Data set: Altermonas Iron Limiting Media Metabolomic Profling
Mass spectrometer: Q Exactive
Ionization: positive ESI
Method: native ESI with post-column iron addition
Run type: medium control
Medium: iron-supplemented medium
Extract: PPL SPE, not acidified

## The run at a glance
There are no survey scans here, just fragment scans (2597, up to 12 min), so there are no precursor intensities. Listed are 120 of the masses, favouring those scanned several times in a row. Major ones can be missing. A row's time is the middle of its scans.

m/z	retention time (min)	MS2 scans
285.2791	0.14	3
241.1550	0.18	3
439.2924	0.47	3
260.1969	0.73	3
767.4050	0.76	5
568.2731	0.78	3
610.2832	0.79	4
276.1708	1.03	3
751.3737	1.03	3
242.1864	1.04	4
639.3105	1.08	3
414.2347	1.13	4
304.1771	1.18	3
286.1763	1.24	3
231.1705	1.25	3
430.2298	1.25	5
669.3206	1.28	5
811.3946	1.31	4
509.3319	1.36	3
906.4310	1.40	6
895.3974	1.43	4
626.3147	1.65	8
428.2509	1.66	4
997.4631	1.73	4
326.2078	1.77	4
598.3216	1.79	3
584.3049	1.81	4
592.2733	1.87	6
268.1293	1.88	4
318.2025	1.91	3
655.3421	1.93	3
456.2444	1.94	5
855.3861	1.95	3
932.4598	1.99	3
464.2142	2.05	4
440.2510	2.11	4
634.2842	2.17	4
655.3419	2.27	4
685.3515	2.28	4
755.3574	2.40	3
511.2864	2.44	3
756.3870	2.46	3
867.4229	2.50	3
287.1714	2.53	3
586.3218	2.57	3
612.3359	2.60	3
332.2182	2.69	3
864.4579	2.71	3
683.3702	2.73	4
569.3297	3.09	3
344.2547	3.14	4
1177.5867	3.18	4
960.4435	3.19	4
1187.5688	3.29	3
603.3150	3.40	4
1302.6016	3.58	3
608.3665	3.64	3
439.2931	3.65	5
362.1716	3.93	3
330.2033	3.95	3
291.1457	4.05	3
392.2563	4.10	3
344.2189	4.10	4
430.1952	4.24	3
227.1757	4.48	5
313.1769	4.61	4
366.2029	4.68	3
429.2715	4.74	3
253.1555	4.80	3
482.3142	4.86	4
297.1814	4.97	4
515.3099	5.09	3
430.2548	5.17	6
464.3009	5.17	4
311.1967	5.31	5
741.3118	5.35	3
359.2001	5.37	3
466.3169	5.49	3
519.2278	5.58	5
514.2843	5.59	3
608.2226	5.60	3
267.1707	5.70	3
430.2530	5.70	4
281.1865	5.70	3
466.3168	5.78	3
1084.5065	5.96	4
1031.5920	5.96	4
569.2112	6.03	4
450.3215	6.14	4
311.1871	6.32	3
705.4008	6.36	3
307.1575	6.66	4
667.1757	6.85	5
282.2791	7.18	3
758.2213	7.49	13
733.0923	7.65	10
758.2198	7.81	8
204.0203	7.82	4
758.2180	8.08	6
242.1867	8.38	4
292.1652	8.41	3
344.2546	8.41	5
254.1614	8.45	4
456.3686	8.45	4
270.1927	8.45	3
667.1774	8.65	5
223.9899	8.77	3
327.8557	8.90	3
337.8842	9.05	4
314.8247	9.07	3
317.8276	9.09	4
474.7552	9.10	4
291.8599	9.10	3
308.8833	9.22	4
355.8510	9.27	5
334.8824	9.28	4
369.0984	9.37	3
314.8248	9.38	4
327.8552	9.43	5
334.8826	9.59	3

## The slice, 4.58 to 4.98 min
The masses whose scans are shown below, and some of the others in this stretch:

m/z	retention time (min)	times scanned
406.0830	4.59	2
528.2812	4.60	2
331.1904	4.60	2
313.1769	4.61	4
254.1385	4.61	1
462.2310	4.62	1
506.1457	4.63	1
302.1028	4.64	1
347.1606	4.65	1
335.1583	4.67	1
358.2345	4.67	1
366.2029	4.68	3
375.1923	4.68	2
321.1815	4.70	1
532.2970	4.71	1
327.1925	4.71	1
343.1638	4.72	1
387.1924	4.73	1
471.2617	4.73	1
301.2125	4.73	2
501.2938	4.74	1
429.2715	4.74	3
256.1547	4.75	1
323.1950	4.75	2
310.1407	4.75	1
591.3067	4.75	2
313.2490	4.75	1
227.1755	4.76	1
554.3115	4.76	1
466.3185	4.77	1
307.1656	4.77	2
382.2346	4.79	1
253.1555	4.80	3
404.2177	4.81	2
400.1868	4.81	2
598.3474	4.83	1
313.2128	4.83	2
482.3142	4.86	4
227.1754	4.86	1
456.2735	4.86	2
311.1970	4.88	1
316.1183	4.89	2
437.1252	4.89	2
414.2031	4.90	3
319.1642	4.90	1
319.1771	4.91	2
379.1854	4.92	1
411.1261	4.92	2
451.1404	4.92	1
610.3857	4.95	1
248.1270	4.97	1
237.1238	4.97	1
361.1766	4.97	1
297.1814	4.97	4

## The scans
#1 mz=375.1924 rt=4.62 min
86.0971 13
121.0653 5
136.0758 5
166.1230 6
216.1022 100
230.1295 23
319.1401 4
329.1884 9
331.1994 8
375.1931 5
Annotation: Likely formula C20H26N2O5 ([M+H]+, ion C20H27N2O5+). A better scan would help confirm this. Confidence 0.78.
Assigned peaks: 375.1931 = C20H27N2O5+ precursor; 230.1295 = C15H18O2+•; 216.1022 = C13H14NO2+; 166.1230 = C10H16NO+; 136.0758 = C8H10NO+; 121.0653 = C8H9O+; 86.0971 = C5H12N+

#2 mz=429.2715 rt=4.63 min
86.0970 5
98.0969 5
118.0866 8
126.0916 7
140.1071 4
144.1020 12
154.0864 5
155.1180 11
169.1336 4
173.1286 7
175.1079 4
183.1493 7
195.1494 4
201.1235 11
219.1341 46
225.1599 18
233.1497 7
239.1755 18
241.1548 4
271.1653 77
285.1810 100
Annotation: Likely formula C20H36N4O6 ([M+H]+, ion C20H37N4O6+). A better scan would help confirm this. Confidence 0.71.
Assigned peaks: 285.1810 = C14H25N2O4+; 271.1653 = C13H23N2O4+; 241.1548 = C12H21N2O3+; 239.1755 = C13H23N2O2+; 233.1497 = C10H21N2O4+; 225.1599 = C12H21N2O2+; 219.1341 = C9H19N2O4+; 201.1235 = C9H17N2O3+; 195.1494 = C11H19N2O+; 183.1493 = C10H19N2O+; 175.1079 = C7H15N2O3+; 173.1286 = C8H17N2O2+; 169.1336 = C9H17N2O+; 155.1180 = C8H15N2O+; 154.0864 = C8H12NO2+; 144.1020 = C7H14NO2+; 140.1071 = C8H14NO+; 126.0916 = C7H12NO+; 118.0866 = C5H12NO2+; 98.0969 = C6H12N+; 86.0970 = C5H12N+

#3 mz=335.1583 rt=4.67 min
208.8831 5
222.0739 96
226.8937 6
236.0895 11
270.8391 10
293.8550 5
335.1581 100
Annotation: Likely formula C15H24N2O5 ([M+Na]+, ion C15H24N2NaO5+). Confidence 0.97. Likely class: Carboxylic acids and derivatives.
Assigned peaks: 335.1581 = C15H24N2NaO5+ precursor; 236.0895 = C10H15NNaO4+ (loss of C5H9NO); 222.0739 = C9H13NNaO4+

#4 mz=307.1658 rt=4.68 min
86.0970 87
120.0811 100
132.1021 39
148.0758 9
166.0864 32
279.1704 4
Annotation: Likely formula C16H22N2O4 ([M+H]+, ion C16H23N2O4+). Confidence 0.99. Likely class: Carboxylic acids and derivatives.
Ranked candidates for C16H22N2O4 [M+H]+: 13% CC(C)CC(NC(=O)C(Cc1ccccc1)NC=O)C(=O)O (in silico); 87% something else
Assigned peaks: 279.1704 = C15H23N2O3+ (loss of CO); 166.0864 = C9H12NO2+; 148.0758 = C9H10NO+; 132.1021 = C6H14NO2+; 120.0811 = C8H10N+; 86.0970 = C5H12N+

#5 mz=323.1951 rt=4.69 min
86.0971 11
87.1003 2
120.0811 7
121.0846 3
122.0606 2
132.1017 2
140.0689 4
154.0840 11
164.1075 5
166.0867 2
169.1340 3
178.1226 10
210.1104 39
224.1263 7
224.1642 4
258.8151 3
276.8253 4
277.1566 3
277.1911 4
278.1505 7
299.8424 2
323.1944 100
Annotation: Tentative composition C15H28N2NaO4+. Confidence 0.59.
Assigned peaks: 323.1944 = C15H28N2NaO4+ precursor; 224.1642 = C13H22NO2+ (loss of C2H6NNaO2); 224.1263 = C10H19NNaO3+ (loss of C5H9NO); 210.1104 = C9H17NNaO3+; 178.1226 = C11H16NO+; 169.1340 = C9H17N2O+; 166.0867 = C9H12NO2+; 164.1075 = C10H14NO+; 154.0840 = C6H13NNaO2+; 140.0689 = C5H11NNaO2+; 132.1017 = C6H14NO2+; 122.0606 = C7H8NO+; 120.0811 = C8H10N+; 86.0971 = C5H12N+

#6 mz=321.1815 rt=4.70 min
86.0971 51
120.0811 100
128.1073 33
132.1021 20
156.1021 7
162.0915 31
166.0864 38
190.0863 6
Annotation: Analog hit: Phe-C6:0 | CCCCCC(=O)NC(Cc1ccccc1)C(=O)O | [M+H]+ | delta +57.0215 | +C2H3NO. That gives C17H24N2O4 ([M+H]+). The scaffold is a hypothesis.
Assigned peaks: 190.0863 = C11H12NO2+; 166.0864 = C9H12NO2+; 162.0915 = C10H12NO+; 156.1021 = C8H14NO2+; 132.1021 = C6H14NO2+; 128.1073 = C7H14NO+; 120.0811 = C8H10N+; 86.0971 = C5H12N+

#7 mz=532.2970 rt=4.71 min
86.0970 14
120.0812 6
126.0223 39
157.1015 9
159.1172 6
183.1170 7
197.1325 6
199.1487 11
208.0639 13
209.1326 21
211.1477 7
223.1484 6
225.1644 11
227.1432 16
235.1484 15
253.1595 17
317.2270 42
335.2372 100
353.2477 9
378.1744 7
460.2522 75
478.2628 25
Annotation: Likely formula C26H45NO8S ([M+H]+, ion C26H46NO8S+). Confidence 0.96.
Ranked candidates for C26H45NO8S [M+H]+: 4% CC(CCC(=O)NCCS(=O)(=O)O)C1CCC2(O)C3C(O)CC4CC(O)CC(O)C4(C)C3CCC12C; 3% CC(CCC(=O)NCCS(=O)(=O)O)C1CCC2C3C(O)C(O)C4CC(O)CCC4(C)C3CC(O)C12C (in silico); 3% CC(CCC(=O)NCCS(=O)(=O)O)C1CCC2C3C(O)CC4CC(O)CC(O)C4(C)C3CC(O)C12C (in silico); 90% something else
Assigned peaks: 478.2628 = C26H40NO5S+ (loss of 3 H2O); 460.2522 = C26H38NO4S+; 353.2477 = C24H33O2+; 335.2372 = C24H31O+; 317.2270 = C24H29+; 253.1595 = C18H21O+; 235.1484 = C18H19+; 227.1432 = C16H19O+; 225.1644 = C17H21+; 223.1484 = C17H19+; 211.1477 = C16H19+; 209.1326 = C16H17+; 208.0639 = C7H14NO4S+; 199.1487 = C15H19+; 197.1325 = C15H17+; 183.1170 = C14H15+; 159.1172 = C12H15+; 157.1015 = C12H13+; 126.0223 = C2H8NO3S+; 120.0812 = C8H10N+; 86.0970 = C5H12N+

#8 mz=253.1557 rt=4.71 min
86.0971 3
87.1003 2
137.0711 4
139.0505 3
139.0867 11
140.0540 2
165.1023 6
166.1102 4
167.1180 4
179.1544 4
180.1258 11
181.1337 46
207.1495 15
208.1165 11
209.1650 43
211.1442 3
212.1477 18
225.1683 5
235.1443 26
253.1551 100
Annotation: Precursor loses H2O to 235.1443, CO2 to 209.1650, CH2O2 to 207.1495. Ranked ion formulas (unconfirmed): C13H21N2O3+, score 0.79. The first would be C13H20N2O3 as [M+H]+. If C13H21N2O3+: peaks explained: 235.1443 C13H19N2O2+, 211.1442 C11H19N2O2+, 209.1650 C12H21N2O+, 207.1495 C12H19N2O+, 181.1337 C10H17N2O+, 179.1544 C11H19N2+, 167.1180 C9H15N2O+, 165.1023 C9H13N2O+, 139.0867 C7H11N2O+, 139.0505 C6H7N2O2+, 137.0711 C7H9N2O+, 86.0971 C5H12N+.

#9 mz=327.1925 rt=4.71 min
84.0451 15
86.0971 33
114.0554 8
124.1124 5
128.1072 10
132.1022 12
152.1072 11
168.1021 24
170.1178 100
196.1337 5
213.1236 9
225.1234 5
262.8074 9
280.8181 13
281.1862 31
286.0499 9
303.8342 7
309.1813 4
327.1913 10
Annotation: Likely formula C16H26N2O5 ([M+H]+, ion C16H27N2O5+). Confidence 0.90. Likely class: Carboxylic acids and derivatives.
Assigned peaks: 327.1913 = C16H27N2O5+ precursor; 309.1813 = C16H25N2O4+ (loss of H2O); 281.1862 = C15H25N2O3+ (loss of CH2O2); 225.1234 = C11H17N2O3+; 213.1236 = C10H17N2O3+; 196.1337 = C11H18NO2+; 170.1178 = C9H16NO2+; 168.1021 = C9H14NO2+; 152.1072 = C9H14NO+; 132.1022 = C6H14NO2+; 128.1072 = C7H14NO+; 124.1124 = C8H14N+; 114.0554 = C5H8NO2+; 86.0971 = C5H12N+; 84.0451 = C4H6NO+

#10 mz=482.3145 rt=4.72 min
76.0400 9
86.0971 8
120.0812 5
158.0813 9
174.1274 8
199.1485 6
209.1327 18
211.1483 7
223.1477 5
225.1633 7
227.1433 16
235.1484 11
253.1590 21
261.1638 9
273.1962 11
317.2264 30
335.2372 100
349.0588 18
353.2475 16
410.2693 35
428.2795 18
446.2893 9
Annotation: Small ions: 174.1274 C12H16N+, 158.0813 C7H12NO3+, 86.0971 C5H12N+, 76.0400 C2H6NO2+.

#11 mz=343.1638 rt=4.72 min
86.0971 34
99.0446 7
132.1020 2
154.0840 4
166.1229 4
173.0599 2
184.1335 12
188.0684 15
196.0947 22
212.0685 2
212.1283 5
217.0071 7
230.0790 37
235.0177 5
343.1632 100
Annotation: Elutes with scan 6, and the two masses fit one molecule, C17H24N2O4, as [M+H]+ there and [M+Na]+ here. The ion is then C17H24N2NaO4+.
Assigned peaks: 343.1632 = C17H24N2NaO4+ precursor; 230.0790 = C11H13NNaO3+; 212.1283 = C11H18NO3+; 212.0685 = C11H11NNaO2+; 196.0947 = C8H15NNaO3+; 188.0684 = C9H11NNaO2+; 184.1335 = C10H18NO2+; 173.0599 = C11H9O2+; 166.1229 = C10H16NO+; 154.0840 = C6H13NNaO2+; 132.1020 = C6H14NO2+; 99.0446 = C5H7O2+; 86.0971 = C5H12N+

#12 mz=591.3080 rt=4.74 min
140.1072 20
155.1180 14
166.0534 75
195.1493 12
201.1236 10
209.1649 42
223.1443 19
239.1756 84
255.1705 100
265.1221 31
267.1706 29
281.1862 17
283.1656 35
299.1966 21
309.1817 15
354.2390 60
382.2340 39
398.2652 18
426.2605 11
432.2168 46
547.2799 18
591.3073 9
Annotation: Small ions: 155.1180 C8H15N2O+, 140.1072 C8H14NO+.

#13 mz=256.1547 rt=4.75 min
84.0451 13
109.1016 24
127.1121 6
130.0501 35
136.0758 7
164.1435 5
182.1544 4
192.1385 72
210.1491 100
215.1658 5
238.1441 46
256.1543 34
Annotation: Likely formula C13H21NO4 ([M+H]+, ion C13H22NO4+). Confidence 0.74.
Assigned peaks: 256.1543 = C13H22NO4+ precursor; 238.1441 = C13H20NO3+ (loss of H2O); 210.1491 = C12H20NO2+ (loss of CH2O2); 192.1385 = C12H18NO+ (loss of CH2O2 + H2O); 182.1544 = C11H20NO+ (loss of C2H2O3); 164.1435 = C11H18N+ (loss of C2H4O4); 136.0758 = C8H10NO+; 130.0501 = C5H8NO3+; 127.1121 = C8H15O+; 109.1016 = C8H13+; 84.0451 = C4H6NO+

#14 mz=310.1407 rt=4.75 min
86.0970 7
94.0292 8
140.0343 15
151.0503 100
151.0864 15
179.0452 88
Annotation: Likely formula C14H19N3O5 ([M+H]+, ion C14H20N3O5+). Confidence 0.99. Likely class: Carboxylic acids and derivatives.
Ranked candidates for C14H19N3O5 [M+H]+: 17% CC(C)CC(NC(=O)CNC(=O)c1ncccc1O)C(=O)O (in silico); 3% CC(C)CC(NC(=O)CNC(=O)c1cccc(=O)[nH]1)C(=O)O (in silico); 80% something else
Assigned peaks: 179.0452 = C8H7N2O3+; 151.0864 = C8H11N2O+; 151.0503 = C7H7N2O2+; 140.0343 = C6H6NO3+; 94.0292 = C5H4NO+; 86.0970 = C5H12N+

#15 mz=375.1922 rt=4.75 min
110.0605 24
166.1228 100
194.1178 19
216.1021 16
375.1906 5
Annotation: Likely formula C20H26N2O5 ([M+H]+, ion C20H27N2O5+). Confidence 0.88.
Assigned peaks: 375.1906 = C20H27N2O5+ precursor; 216.1021 = C13H14NO2+; 194.1178 = C11H16NO2+; 166.1228 = C10H16NO+; 110.0605 = C6H8NO+

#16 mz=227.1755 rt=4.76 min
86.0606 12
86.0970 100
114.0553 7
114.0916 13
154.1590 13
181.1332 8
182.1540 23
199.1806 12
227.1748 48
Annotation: Likely formula C12H22N2O2 ([M+H]+, ion C12H23N2O2+). Confidence 0.77. Likely class: Carboxylic acids and derivatives.
Ranked candidates for C12H22N2O2 [M+H]+: 42% Cyclo(L-leucyl-leucyl), CC(C)CC1NC(=O)C(CC(C)C)NC1=O; 10% Cyclo-(Leu-Ile), CCC(C)C1N=C(O)C(CC(C)C)N=C1O; 6% cyclo(L-isoleucyl-isoleucyl), CCC(C)C1NC(=O)C(C(C)CC)NC1=O; 42% something else
Assigned peaks: 227.1748 = C12H23N2O2+ precursor; 199.1806 = C11H23N2O+ (loss of CO); 182.1540 = C11H20NO+ (loss of CH3NO); 181.1332 = C10H17N2O+ (loss of C2H6O); 154.1590 = C10H20N+ (loss of C2H3NO2); 114.0916 = C6H12NO+; 114.0553 = C5H8NO2+; 86.0970 = C5H12N+; 86.0606 = C4H8NO+

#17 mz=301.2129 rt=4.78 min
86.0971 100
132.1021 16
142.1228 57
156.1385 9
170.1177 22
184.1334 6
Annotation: [M+H]+ of C15H28N2O4; a weak lead is CCCC(=O)NC(C(=O)NC(C(=O)O)C(C)C)C(C)CC or something close to it. Confidence 0.51.
Ranked candidates for C15H28N2O4 [M+H]+: 19% CCCC(=O)NC(C(=O)NC(C(=O)O)C(C)C)C(C)CC; 4% CCCC(=O)NC(C(=O)NC(C(=O)O)C(C)CC)C(C)C; 77% something else
Assigned peaks: 184.1334 = C10H18NO2+; 170.1177 = C9H16NO2+; 156.1385 = C9H18NO+; 142.1228 = C8H16NO+; 132.1021 = C6H14NO2+; 86.0971 = C5H12N+

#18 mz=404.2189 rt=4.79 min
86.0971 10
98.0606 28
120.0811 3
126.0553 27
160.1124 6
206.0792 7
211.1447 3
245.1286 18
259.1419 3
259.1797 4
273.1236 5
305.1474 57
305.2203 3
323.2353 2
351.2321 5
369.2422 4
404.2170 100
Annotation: Tentative composition C21H30N3O5+. This ion alone may not settle the call. Confidence 0.73.
Assigned peaks: 404.2170 = C21H30N3O5+ precursor; 273.1236 = C15H17N2O3+; 259.1797 = C16H23N2O+; 245.1286 = C14H17N2O2+; 211.1447 = C11H19N2O2+; 160.1124 = C11H14N+; 126.0553 = C6H8NO2+; 120.0811 = C8H10N+; 98.0606 = C5H8NO+; 86.0971 = C5H12N+

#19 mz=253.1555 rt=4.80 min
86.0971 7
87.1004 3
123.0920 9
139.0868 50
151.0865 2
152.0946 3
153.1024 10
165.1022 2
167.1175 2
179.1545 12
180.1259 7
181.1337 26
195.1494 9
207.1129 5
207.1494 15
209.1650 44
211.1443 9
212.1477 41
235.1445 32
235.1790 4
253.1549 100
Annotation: Precursor loses H2O to 235.1445, CO2 to 209.1650, CH2O2 to 207.1494, C2H2O3 to 179.1545. Small ions: 153.1024 C8H13N2O+, 139.0868 C7H11N2O+, 123.0920 C7H11N2+, 86.0971 C5H12N+.

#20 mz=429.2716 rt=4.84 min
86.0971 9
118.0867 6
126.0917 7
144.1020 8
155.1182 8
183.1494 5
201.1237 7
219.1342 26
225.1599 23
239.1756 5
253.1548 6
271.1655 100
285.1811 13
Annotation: Likely formula C20H36N4O6 ([M+H]+, ion C20H37N4O6+). A better scan would help confirm this. Confidence 0.71.
Assigned peaks: 285.1811 = C14H25N2O4+; 271.1655 = C13H23N2O4+; 253.1548 = C13H21N2O3+; 239.1756 = C13H23N2O2+; 225.1599 = C12H21N2O2+; 219.1342 = C9H19N2O4+; 201.1237 = C9H17N2O3+; 183.1494 = C10H19N2O+; 155.1182 = C8H15N2O+; 144.1020 = C7H14NO2+; 126.0917 = C7H12NO+; 118.0867 = C5H12NO2+; 86.0971 = C5H12N+

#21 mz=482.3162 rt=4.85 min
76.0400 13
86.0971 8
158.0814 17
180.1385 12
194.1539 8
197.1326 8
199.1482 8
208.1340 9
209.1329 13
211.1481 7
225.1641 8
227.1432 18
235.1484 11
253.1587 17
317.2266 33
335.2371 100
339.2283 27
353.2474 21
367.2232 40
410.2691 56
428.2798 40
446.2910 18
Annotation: Small ions: 158.0814 C7H12NO3+, 86.0971 C5H12N+, 76.0400 C2H6NO2+.

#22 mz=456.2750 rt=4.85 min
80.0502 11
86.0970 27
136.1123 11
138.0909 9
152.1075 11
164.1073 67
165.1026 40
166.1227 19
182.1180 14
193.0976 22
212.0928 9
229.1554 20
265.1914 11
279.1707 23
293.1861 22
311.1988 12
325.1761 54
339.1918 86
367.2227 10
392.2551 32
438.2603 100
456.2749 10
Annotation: Small ions: 166.1227 C10H16NO+, 165.1026 C9H13N2O+, 164.1073 C10H14NO+, 152.1075 C9H14NO+, 136.1123 C9H14N+, 86.0970 C5H12N+, 80.0502 C5H6N+. Possible markers: 86.0970 (leucine or isoleucine immonium).

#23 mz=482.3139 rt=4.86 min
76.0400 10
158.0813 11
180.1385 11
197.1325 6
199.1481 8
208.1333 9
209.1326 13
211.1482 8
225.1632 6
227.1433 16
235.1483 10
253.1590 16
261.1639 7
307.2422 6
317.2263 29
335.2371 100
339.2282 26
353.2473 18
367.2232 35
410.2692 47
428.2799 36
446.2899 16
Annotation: Small ions: 158.0813 C7H12NO3+, 76.0400 C2H6NO2+. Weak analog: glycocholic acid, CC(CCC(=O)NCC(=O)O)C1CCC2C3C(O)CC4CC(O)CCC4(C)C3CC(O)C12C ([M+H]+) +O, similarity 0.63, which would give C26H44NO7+.

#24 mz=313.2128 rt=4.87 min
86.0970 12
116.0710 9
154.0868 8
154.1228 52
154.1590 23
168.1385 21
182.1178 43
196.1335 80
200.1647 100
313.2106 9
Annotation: Composition C16H29N2O4+; not identified further. Confidence 1.00.
Assigned peaks: 313.2106 = C16H29N2O4+ precursor; 200.1647 = C11H22NO2+; 196.1335 = C11H18NO2+; 182.1178 = C10H16NO2+; 168.1385 = C10H18NO+; 154.1590 = C10H20N+; 154.1228 = C9H16NO+; 154.0868 = C8H12NO2+; 116.0710 = C5H10NO2+; 86.0970 = C5H12N+

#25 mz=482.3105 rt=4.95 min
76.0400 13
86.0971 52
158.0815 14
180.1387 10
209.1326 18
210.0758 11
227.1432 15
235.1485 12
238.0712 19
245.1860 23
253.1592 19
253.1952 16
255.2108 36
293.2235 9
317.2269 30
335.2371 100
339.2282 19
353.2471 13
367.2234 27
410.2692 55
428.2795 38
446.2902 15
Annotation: Likely formula C26H43NO7 ([M+H]+, ion C26H44NO7+). Confidence 0.76. Likely class: Steroids and steroid derivatives.
Assigned peaks: 446.2902 = C26H40NO5+ (loss of 2 H2O); 428.2795 = C26H38NO4+ (loss of 3 H2O); 410.2692 = C26H36NO3+; 353.2471 = C24H33O2+; 335.2371 = C24H31O+; 317.2269 = C24H29+; 255.2108 = C19H27+; 253.1952 = C19H25+; 253.1592 = C18H21O+; 238.0712 = C11H12NO5+; 235.1485 = C18H19+; 227.1432 = C16H19O+; 210.0758 = C10H12NO4+; 209.1326 = C16H17+; 180.1387 = C11H18NO+; 158.0815 = C7H12NO3+; 86.0971 = C5H12N+; 76.0400 = C2H6NO2+

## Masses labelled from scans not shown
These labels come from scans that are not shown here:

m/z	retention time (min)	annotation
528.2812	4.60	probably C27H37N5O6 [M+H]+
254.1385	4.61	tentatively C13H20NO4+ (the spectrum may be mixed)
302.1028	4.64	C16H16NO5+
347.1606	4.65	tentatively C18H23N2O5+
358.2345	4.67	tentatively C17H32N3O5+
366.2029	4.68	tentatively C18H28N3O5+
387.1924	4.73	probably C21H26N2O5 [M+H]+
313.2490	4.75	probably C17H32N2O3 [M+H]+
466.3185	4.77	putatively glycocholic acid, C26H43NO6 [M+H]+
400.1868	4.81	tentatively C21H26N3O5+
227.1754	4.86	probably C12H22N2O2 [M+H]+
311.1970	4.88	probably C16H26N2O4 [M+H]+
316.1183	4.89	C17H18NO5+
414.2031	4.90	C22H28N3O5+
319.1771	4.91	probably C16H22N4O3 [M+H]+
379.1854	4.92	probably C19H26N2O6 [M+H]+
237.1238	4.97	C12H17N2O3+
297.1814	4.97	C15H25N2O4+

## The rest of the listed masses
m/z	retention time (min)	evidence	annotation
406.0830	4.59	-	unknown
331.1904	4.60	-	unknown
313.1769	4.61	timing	probably [M+H]+ of the molecule that gives 335.1583 (C15H24N2O5)
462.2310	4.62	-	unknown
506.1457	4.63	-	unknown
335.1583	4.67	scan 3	probably C15H24N2O5 [M+Na]+
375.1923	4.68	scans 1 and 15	probably C20H26N2O5 [M+H]+
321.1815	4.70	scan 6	probably C17H24N2O4 [M+H]+
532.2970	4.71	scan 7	probably C26H45NO8S [M+H]+
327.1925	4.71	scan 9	probably C16H26N2O5 [M+H]+
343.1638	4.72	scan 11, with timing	probably [M+Na]+ of the molecule that gives 321.1815 (C17H24N2O4)
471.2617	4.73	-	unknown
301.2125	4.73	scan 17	tentatively CCCC(=O)NC(C(=O)NC(C(=O)O)C(C)C)C(C)CC or an isomer, C15H28N2O4 [M+H]+
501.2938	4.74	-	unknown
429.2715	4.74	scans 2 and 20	probably C20H36N4O6 [M+H]+
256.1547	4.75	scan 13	probably C13H21NO4 [M+H]+
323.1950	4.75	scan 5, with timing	probably [M+Na]+ of the molecule that gives 301.2125 (tentatively CCCC(=O)NC(C(=O)NC(C(=O)O)C(C)C)C(C)CC or an isomer)
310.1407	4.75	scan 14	probably C14H19N3O5 [M+H]+
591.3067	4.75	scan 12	unknown
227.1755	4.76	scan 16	probably C12H22N2O2 [M+H]+
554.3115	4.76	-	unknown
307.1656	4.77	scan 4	probably C16H22N2O4 [M+H]+
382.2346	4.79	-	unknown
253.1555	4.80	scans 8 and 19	unknown
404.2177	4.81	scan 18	tentatively C21H30N3O5+
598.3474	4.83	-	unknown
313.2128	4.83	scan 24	C16H29N2O4+
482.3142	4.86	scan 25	probably C26H43NO7 [M+H]+
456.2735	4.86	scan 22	unknown
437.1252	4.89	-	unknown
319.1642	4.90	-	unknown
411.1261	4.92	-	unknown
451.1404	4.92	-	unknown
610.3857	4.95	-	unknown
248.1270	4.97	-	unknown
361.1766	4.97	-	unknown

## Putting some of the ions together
- At 4.67 min, 2 masses probably come from one molecule, C15H24N2O5: 335.1583 [M+Na]+ and 313.1769 [M+H]+.
- At 4.70 min, 2 masses probably come from one molecule, C17H24N2O4: 321.1815 [M+H]+ and 343.1638 [M+Na]+.
- At 4.73 min, 2 masses probably come from one molecule, tentatively CCCC(=O)NC(C(=O)NC(C(=O)O)C(C)C)C(C)CC or an isomer (C15H28N2O4): 301.2125 [M+H]+ and 323.1950 [M+Na]+.